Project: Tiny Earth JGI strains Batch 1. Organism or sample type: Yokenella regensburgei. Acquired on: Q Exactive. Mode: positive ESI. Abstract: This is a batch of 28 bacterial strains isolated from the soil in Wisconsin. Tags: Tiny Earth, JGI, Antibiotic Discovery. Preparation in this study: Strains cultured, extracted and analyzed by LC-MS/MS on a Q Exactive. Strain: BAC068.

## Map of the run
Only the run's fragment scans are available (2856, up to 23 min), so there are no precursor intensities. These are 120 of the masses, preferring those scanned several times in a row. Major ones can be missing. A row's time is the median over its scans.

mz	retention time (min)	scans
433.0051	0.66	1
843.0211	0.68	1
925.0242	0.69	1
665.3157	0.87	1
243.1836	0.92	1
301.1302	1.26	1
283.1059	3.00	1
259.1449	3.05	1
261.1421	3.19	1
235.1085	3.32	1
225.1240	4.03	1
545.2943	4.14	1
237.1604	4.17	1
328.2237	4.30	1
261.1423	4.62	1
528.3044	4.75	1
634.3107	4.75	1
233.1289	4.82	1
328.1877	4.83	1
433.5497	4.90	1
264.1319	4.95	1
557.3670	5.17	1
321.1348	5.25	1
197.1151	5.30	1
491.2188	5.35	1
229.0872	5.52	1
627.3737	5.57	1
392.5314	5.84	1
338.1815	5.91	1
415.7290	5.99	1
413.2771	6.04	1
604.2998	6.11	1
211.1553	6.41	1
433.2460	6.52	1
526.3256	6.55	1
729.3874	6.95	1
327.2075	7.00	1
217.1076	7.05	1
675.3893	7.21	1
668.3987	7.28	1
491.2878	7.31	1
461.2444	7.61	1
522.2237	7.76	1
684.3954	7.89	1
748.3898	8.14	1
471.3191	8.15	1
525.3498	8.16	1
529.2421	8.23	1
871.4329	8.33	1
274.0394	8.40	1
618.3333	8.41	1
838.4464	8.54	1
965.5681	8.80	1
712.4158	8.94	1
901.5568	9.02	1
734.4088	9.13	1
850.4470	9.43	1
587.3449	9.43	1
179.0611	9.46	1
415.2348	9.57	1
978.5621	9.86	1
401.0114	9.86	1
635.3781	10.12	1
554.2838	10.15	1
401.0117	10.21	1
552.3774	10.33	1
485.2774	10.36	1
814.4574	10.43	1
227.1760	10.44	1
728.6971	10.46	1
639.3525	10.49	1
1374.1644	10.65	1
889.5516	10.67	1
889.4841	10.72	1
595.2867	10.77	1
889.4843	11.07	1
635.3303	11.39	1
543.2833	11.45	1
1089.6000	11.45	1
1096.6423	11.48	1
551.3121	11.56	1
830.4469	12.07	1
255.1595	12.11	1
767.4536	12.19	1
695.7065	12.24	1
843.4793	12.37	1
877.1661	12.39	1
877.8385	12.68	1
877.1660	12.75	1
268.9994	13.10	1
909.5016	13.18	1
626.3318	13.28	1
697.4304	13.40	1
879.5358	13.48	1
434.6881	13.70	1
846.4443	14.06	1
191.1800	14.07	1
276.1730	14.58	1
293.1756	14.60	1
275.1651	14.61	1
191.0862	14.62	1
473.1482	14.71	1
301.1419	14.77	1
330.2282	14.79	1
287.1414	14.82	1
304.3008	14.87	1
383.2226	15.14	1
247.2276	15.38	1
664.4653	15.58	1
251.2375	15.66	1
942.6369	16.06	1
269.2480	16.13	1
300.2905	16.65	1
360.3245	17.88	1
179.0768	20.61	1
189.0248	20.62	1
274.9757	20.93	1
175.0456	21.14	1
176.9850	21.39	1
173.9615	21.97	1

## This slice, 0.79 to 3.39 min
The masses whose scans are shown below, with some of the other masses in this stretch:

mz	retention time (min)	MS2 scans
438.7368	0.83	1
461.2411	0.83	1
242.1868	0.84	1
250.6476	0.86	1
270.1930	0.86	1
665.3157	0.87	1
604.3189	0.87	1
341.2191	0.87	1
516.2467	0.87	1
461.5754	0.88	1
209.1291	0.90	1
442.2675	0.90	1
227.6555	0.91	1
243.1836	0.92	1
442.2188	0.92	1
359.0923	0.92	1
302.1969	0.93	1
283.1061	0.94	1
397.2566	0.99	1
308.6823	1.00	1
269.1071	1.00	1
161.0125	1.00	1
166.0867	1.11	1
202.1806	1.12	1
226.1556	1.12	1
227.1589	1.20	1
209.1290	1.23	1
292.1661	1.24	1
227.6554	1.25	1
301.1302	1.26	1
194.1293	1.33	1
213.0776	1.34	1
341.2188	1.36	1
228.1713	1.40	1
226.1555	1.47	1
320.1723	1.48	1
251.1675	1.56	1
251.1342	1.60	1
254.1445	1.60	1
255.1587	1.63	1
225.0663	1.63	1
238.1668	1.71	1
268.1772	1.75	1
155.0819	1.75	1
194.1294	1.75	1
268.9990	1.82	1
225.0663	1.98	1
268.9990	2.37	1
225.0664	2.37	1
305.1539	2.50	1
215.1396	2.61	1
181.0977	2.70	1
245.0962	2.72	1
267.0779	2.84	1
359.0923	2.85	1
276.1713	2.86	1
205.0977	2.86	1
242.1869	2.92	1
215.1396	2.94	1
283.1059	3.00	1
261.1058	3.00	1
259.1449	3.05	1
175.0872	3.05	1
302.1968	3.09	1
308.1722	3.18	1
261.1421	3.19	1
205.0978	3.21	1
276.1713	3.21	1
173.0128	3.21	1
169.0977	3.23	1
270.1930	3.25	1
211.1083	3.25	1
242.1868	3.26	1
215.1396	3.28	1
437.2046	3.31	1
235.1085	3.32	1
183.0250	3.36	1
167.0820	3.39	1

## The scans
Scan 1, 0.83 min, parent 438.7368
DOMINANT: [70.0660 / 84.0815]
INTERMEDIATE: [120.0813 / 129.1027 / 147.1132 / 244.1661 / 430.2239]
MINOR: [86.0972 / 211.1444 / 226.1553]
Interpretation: Fragments with one fitting formula: 147.1132 C6H15N2O2+, 129.1027 C6H13N2O+, 120.0813 C8H10N+, 86.0972 C5H12N+, 84.0815 C5H10N+. Commonly read as 84.0815 (lysine or pipecolate immonium), though other structures fit.

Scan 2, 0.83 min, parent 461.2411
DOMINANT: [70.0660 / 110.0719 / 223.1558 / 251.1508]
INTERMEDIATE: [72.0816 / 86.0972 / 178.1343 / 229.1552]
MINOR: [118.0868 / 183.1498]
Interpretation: Fragments with one fitting formula: 118.0868 C5H12NO2+, 110.0719 C5H8N3+, 86.0972 C5H12N+. Commonly read as 110.0719 (histidine immonium), though other structures fit.

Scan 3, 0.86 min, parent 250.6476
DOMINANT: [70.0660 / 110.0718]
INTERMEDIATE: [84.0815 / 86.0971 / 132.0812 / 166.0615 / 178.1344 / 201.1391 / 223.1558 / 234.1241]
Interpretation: Unassigned.

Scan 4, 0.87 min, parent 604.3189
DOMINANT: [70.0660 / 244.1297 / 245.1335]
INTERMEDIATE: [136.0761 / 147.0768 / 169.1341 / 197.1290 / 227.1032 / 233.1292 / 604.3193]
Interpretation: Ion formula probably C30H46N5O6S+. This spectrum alone may not be enough to confirm it.
Assigned peaks:
70.0660 C4H8N+
136.0761 C8H10NO+
147.0768 C5H11N2O3+
169.1341 C9H17N2O+
197.1290 C10H17N2O2+
227.1032 C10H15N2O4+
233.1292 C13H17N2O2+
244.1297 C10H18N3O4+
604.3193 precursor

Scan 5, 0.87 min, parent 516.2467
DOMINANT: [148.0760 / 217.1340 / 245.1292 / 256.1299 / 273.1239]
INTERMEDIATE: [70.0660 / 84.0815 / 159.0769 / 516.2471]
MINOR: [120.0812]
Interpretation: Ion formula probably C25H34N5O7+.
Assigned peaks:
70.0660 C4H8N+
84.0815 C5H10N+
120.0812 C8H10N+
148.0760 C9H10NO+
159.0769 C6H11N2O3+
217.1340 C13H17N2O+
245.1292 C14H17N2O2+
256.1299 C11H18N3O4+
273.1239 C15H17N2O3+
516.2471 precursor

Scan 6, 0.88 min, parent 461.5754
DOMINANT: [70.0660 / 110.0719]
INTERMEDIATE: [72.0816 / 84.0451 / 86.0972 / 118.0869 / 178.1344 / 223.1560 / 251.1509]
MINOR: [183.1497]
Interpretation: Fragments with one fitting formula: 118.0869 C5H12NO2+, 110.0719 C5H8N3+, 86.0972 C5H12N+, 84.0451 C4H6NO+. Commonly read as 110.0719 (histidine immonium), though other structures fit.

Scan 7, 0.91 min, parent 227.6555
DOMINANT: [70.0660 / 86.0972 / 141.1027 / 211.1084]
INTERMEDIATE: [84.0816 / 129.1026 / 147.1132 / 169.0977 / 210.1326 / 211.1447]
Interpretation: Unknown.

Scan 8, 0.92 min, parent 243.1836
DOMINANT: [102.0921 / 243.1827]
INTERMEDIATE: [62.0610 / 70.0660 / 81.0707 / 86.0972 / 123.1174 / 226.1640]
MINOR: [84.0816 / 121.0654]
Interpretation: Fragments with one fitting formula: 123.1174 C9H15+, 102.0921 C5H12NO+, 86.0972 C5H12N+, 84.0816 C5H10N+. Commonly read as 86.0972 (leucine or isoleucine immonium), though other structures fit.

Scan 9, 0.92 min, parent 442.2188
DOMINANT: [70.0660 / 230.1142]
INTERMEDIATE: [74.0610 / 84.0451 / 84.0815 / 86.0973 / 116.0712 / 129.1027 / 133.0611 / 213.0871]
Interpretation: Fragments with one fitting formula: 129.1027 C6H13N2O+, 116.0712 C5H10NO2+, 86.0973 C5H12N+, 84.0815 C5H10N+, 84.0451 C4H6NO+. Commonly read as 86.0973 (leucine or isoleucine immonium), though other structures fit.

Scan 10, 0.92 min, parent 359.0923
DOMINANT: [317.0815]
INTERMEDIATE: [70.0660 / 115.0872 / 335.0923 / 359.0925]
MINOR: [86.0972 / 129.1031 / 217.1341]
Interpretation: Tentative formulas, best first: C14H19N2O7S+ 0.13. Neutral losses: C2H2O to 317.0815. Fragments with one fitting formula: 115.0872 C5H11N2O+.

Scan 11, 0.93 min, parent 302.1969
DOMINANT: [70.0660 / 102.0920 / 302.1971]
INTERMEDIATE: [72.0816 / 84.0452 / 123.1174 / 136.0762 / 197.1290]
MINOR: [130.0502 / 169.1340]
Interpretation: Ion formula probably C15H28NO5+.
Assigned peaks:
70.0660 C4H8N+
72.0816 C4H10N+
84.0452 C4H6NO+
102.0920 C5H12NO+
123.1174 C9H15+
130.0502 C5H8NO3+
136.0762 C8H10NO+
302.1971 precursor

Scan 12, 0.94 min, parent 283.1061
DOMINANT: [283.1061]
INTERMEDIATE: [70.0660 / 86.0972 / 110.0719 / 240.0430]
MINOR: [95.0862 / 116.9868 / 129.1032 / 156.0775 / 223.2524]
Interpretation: The ion is C14H16N2NaO3+. This ion alone may not settle the call.

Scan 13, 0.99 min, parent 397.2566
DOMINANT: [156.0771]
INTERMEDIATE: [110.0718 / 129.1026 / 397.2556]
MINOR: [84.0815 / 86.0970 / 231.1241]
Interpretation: Tentatively CC(C)CC(NC(=O)C(N)CCCCN)C(=O)NC(Cc1cnc[nH]1)C(=O)O or a related isomer (C18H32N6O4, [M+H]+). Likely class: Polypeptides.
Assigned peaks:
84.0815 C5H10N+
86.0970 C5H12N+
110.0718 C5H8N3+
129.1026 C6H13N2O+
156.0771 C6H10N3O2+
397.2556 precursor
Chance of each structure for C18H32N6O4 [M+H]+:
CC(C)CC(NC(=O)C(N)CCCCN)C(=O)NC(Cc1cnc[nH]1)C(=O)O 0.14
CCC(C)C(NC(=O)C(N)CCCCN)C(=O)NC(Cc1cnc[nH]1)C(=O)O 0.12
other 0.74

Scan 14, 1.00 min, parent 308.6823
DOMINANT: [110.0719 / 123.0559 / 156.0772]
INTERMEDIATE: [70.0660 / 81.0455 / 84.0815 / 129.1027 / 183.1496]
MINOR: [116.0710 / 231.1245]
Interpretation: Fragments with one fitting formula: 84.0815 C5H10N+, 81.0455 C4H5N2+.

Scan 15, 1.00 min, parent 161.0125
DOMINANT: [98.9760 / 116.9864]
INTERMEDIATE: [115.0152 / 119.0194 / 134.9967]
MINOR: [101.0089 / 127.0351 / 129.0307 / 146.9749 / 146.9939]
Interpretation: Likely magnesium adduct ion: MgC4H9O3S+.

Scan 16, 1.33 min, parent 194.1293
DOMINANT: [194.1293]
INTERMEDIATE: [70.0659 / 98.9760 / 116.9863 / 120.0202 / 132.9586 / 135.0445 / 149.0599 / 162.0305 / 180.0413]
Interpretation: Ion formula probably C10H16N3O+. A better scan would help confirm this.

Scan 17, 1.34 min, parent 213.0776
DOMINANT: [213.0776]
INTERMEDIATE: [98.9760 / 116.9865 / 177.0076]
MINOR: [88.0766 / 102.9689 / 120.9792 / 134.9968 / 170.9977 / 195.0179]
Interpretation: No annotation.

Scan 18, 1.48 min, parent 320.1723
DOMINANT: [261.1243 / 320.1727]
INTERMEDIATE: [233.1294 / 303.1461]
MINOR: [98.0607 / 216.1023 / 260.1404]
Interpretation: Tentatively N=C(N)NCCCC1NC(=O)C(Cc2ccc(O)cc2)NC1=O or a related isomer (C15H21N5O3, [M+H]+).
Assigned peaks:
98.0607 C5H8NO+
216.1023 C13H14NO2+
233.1294 C13H17N2O2+
260.1404 C14H18N3O2+
261.1243 C14H17N2O3+
303.1461 C15H19N4O3+
320.1727 precursor

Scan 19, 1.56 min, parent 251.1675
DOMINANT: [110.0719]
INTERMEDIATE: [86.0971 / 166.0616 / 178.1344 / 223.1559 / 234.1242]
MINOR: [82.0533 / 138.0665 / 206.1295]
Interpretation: No confident match or formula.

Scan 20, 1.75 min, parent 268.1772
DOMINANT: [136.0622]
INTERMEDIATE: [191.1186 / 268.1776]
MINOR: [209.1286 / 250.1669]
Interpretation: Tentative formulas, best first: C12H22N5O2+ 0.67. The first would be C12H21N5O2 as [M+H]+. Assuming C12H22N5O2+: assigned product ions: 250.1669 C12H20N5O+, 209.1286 C11H17N2O2+, 191.1186 C11H15N2O+, 136.0622 C5H6N5+.

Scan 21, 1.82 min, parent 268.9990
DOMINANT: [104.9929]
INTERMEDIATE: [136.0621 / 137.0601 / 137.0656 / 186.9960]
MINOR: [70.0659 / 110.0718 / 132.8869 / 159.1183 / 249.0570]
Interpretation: Likely salt cluster ion: C6H9O6Na4+.

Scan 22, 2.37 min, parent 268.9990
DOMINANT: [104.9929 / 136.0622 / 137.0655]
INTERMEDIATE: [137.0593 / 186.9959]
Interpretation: Likely salt cluster ion: C6H9O6Na4+.

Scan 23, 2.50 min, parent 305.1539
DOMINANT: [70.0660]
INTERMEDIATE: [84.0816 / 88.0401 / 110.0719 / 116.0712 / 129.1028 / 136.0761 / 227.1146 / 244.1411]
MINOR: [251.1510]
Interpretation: Fragments with one fitting formula: 129.1028 C6H13N2O+, 116.0712 C5H10NO2+, 110.0719 C5H8N3+, 88.0401 C3H6NO2+. Commonly read as 110.0719 (histidine immonium), though other structures fit.

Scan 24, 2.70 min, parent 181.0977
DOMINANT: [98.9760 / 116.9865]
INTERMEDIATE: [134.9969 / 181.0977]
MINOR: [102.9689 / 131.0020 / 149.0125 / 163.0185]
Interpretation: Ion formula probably C9H13N2O2+. Possibly formed in the source. Some main peaks are unassigned, so the spectrum may be mixed.

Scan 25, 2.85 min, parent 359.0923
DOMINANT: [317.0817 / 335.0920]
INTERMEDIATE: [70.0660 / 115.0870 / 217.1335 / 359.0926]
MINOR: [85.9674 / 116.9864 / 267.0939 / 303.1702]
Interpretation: Neutral losses: C2H2O to 317.0817. Fragments with one fitting formula: 115.0870 C5H11N2O+.

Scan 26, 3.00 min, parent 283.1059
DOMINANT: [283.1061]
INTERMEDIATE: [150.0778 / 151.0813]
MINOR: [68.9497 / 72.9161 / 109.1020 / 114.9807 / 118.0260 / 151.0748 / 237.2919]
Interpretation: The ion is C14H16N2NaO3+. This ion alone may not settle the call.

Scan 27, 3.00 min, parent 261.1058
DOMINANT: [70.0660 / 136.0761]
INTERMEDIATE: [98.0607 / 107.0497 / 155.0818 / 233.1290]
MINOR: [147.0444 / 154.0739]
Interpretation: Fragments with one fitting formula: 136.0761 C8H10NO+, 107.0497 C7H7O+, 98.0607 C5H8NO+. Commonly read as 136.0761 (tyrosine immonium), though other structures fit.

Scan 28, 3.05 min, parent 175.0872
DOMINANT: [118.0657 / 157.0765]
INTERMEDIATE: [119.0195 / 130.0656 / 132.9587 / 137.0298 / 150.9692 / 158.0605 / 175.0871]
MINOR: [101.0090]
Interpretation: Ion formula probably C10H11N2O+. Possibly formed in the source.
Assigned peaks:
118.0657 C8H8N+
130.0656 C9H8N+
157.0765 C10H9N2+
158.0605 C10H8NO+
175.0871 precursor

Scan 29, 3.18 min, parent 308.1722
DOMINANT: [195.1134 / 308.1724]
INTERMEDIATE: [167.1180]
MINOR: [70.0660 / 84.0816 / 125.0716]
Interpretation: Likely formula C14H21N5O3 ([M+H]+, ion C14H22N5O3+). A better scan would help confirm this.
Assigned peaks:
70.0660 C4H8N+
84.0816 C5H10N+
125.0716 C6H9N2O+
167.1180 C9H15N2O+
195.1134 C10H15N2O2+
308.1724 precursor

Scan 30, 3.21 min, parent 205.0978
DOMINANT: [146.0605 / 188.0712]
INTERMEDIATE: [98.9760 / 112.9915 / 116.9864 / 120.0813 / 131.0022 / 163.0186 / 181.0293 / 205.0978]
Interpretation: Likely formula C11H12N2O2 ([M+H]+, ion C11H13N2O2+).
Assigned peaks:
120.0813 C8H10N+
146.0605 C9H8NO+
188.0712 C11H10NO2+
205.0978 precursor
Chance of each structure for C11H12N2O2 [M+H]+:
2-(1H-indol-3-ylmethylamino)acetic acid, O=C(O)CNCc1c[nH]c2ccccc12 0.15
Tryptophan, NC(Cc1c[nH]c2ccccc12)C(=O)O 0.14
other 0.71

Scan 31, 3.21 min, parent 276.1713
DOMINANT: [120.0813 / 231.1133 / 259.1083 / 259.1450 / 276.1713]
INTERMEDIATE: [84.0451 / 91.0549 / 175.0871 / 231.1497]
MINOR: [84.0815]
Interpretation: Ion formula probably C15H22N3O2+.
Assigned peaks:
84.0451 C4H6NO+
84.0815 C5H10N+
91.0549 C7H7+
120.0813 C8H10N+
175.0871 C10H11N2O+
231.1133 C13H15N2O2+
231.1497 C14H19N2O+
259.1450 C15H19N2O2+
276.1713 precursor
Chance of each structure for C15H21N3O2 [M+H]+:
3-(4-aminobutyl)-6-benzylpiperazine-2,5-dione, NCCCCC1NC(=O)C(Cc2ccccc2)NC1=O 0.38
other 0.62

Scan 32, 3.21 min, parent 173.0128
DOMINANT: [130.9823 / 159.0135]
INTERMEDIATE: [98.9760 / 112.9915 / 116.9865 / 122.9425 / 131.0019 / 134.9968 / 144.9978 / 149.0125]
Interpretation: Neutral losses: C2H2O to 131.0019, C2H4O2 to 112.9915.

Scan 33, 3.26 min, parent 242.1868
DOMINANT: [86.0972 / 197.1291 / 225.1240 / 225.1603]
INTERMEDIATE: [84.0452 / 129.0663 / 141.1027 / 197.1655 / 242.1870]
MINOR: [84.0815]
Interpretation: The ion is C12H24N3O2+. Likely class: Carboximidic acids and derivatives.
Assigned peaks:
84.0452 C4H6NO+
84.0815 C5H10N+
86.0972 C5H12N+
129.0663 C5H9N2O2+
141.1027 C7H13N2O+
197.1291 C10H17N2O2+
197.1655 C11H21N2O+
225.1603 C12H21N2O2+
242.1870 precursor
Chance of each structure for C12H23N3O2 [M+H]+:
3-(4-aminobutyl)-6-(2-methylpropyl)piperazine-2,5-dione, CC(C)CC1NC(=O)C(CCCCN)NC1=O 0.19
3-(4-aminobutyl)-6-[(2S)-butan-2-yl]piperazine-2,5-dione, CCC(C)C1NC(=O)C(CCCCN)NC1=O (in silico) 0.04
other 0.77

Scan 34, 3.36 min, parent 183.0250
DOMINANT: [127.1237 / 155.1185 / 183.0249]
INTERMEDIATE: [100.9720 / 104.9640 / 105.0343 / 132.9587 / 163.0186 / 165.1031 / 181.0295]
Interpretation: Neutral losses: HF to 163.0186.

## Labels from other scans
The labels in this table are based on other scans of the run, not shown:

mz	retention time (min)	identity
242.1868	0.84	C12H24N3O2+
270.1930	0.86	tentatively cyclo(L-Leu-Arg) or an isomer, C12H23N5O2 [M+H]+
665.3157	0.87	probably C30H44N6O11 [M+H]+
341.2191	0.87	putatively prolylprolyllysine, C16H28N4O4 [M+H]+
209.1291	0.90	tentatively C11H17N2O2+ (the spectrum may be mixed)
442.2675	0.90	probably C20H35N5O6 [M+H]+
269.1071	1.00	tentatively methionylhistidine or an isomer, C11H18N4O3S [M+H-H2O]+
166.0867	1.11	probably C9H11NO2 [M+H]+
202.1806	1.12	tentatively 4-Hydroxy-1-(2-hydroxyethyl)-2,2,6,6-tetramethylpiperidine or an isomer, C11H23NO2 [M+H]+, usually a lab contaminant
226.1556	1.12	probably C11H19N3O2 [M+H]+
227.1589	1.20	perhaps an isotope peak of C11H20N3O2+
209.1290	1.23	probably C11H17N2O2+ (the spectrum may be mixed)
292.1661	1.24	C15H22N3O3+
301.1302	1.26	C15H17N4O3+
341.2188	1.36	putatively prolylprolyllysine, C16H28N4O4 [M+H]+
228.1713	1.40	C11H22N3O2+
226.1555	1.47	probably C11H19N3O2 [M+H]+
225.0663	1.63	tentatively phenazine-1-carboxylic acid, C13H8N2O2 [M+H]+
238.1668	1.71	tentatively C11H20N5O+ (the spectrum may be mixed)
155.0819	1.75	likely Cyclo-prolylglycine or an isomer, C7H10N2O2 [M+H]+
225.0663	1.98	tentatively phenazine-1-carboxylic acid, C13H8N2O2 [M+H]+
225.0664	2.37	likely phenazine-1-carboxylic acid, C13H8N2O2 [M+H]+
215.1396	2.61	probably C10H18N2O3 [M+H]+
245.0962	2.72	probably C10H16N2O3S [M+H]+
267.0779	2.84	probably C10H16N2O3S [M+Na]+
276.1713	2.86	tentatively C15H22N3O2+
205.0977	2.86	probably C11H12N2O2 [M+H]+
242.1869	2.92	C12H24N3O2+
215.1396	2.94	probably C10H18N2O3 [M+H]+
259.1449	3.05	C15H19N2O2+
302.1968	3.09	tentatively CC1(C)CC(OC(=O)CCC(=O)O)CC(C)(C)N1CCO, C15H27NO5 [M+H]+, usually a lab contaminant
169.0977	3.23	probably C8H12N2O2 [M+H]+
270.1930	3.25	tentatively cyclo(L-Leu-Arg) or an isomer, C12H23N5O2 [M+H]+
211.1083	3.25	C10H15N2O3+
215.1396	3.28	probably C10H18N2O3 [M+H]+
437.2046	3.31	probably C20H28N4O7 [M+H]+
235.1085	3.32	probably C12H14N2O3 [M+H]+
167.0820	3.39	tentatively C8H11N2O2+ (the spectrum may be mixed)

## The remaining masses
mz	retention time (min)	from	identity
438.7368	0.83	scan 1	unknown
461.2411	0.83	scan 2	unknown
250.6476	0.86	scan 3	unknown
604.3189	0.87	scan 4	tentatively C30H46N5O6S+
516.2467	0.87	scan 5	tentatively C25H34N5O7+
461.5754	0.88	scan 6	unknown
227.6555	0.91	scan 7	unknown
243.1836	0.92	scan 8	unknown
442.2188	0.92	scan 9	unknown
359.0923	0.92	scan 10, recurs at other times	unknown (perhaps background, or a peak's tail)
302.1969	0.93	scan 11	tentatively C15H28NO5+
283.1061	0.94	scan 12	probably C14H16N2NaO3+
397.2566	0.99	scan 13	tentatively CC(C)CC(NC(=O)C(N)CCCCN)C(=O)NC(Cc1cnc[nH]1)C(=O)O or an isomer, C18H32N6O4 [M+H]+
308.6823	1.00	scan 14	unknown
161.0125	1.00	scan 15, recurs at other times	probably a magnesium adduct ion (perhaps background, or a peak's tail)
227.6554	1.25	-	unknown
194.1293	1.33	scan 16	tentatively C10H16N3O+
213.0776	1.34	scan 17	unknown
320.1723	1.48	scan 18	tentatively N=C(N)NCCCC1NC(=O)C(Cc2ccc(O)cc2)NC1=O or an isomer, C15H21N5O3 [M+H]+
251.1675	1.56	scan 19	unknown
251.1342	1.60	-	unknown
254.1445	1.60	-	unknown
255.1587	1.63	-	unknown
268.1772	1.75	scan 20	unknown
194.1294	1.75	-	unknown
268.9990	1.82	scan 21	probably a salt cluster ion
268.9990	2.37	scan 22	probably a salt cluster ion
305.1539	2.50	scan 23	unknown
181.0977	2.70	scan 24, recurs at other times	tentatively C9H13N2O2+ (the spectrum may be mixed) (perhaps background, or a peak's tail)
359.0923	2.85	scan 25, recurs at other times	unknown (perhaps background, or a peak's tail)
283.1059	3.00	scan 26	probably C14H16N2NaO3+
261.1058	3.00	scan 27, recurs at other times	unknown (perhaps background, or a peak's tail)
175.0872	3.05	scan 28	tentatively C10H11N2O+
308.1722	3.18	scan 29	probably C14H21N5O3 [M+H]+
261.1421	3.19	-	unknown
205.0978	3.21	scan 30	probably C11H12N2O2 [M+H]+
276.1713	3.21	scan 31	tentatively C15H22N3O2+
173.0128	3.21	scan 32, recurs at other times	unknown (perhaps background, or a peak's tail)
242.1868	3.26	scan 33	C12H24N3O2+
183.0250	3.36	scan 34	unknown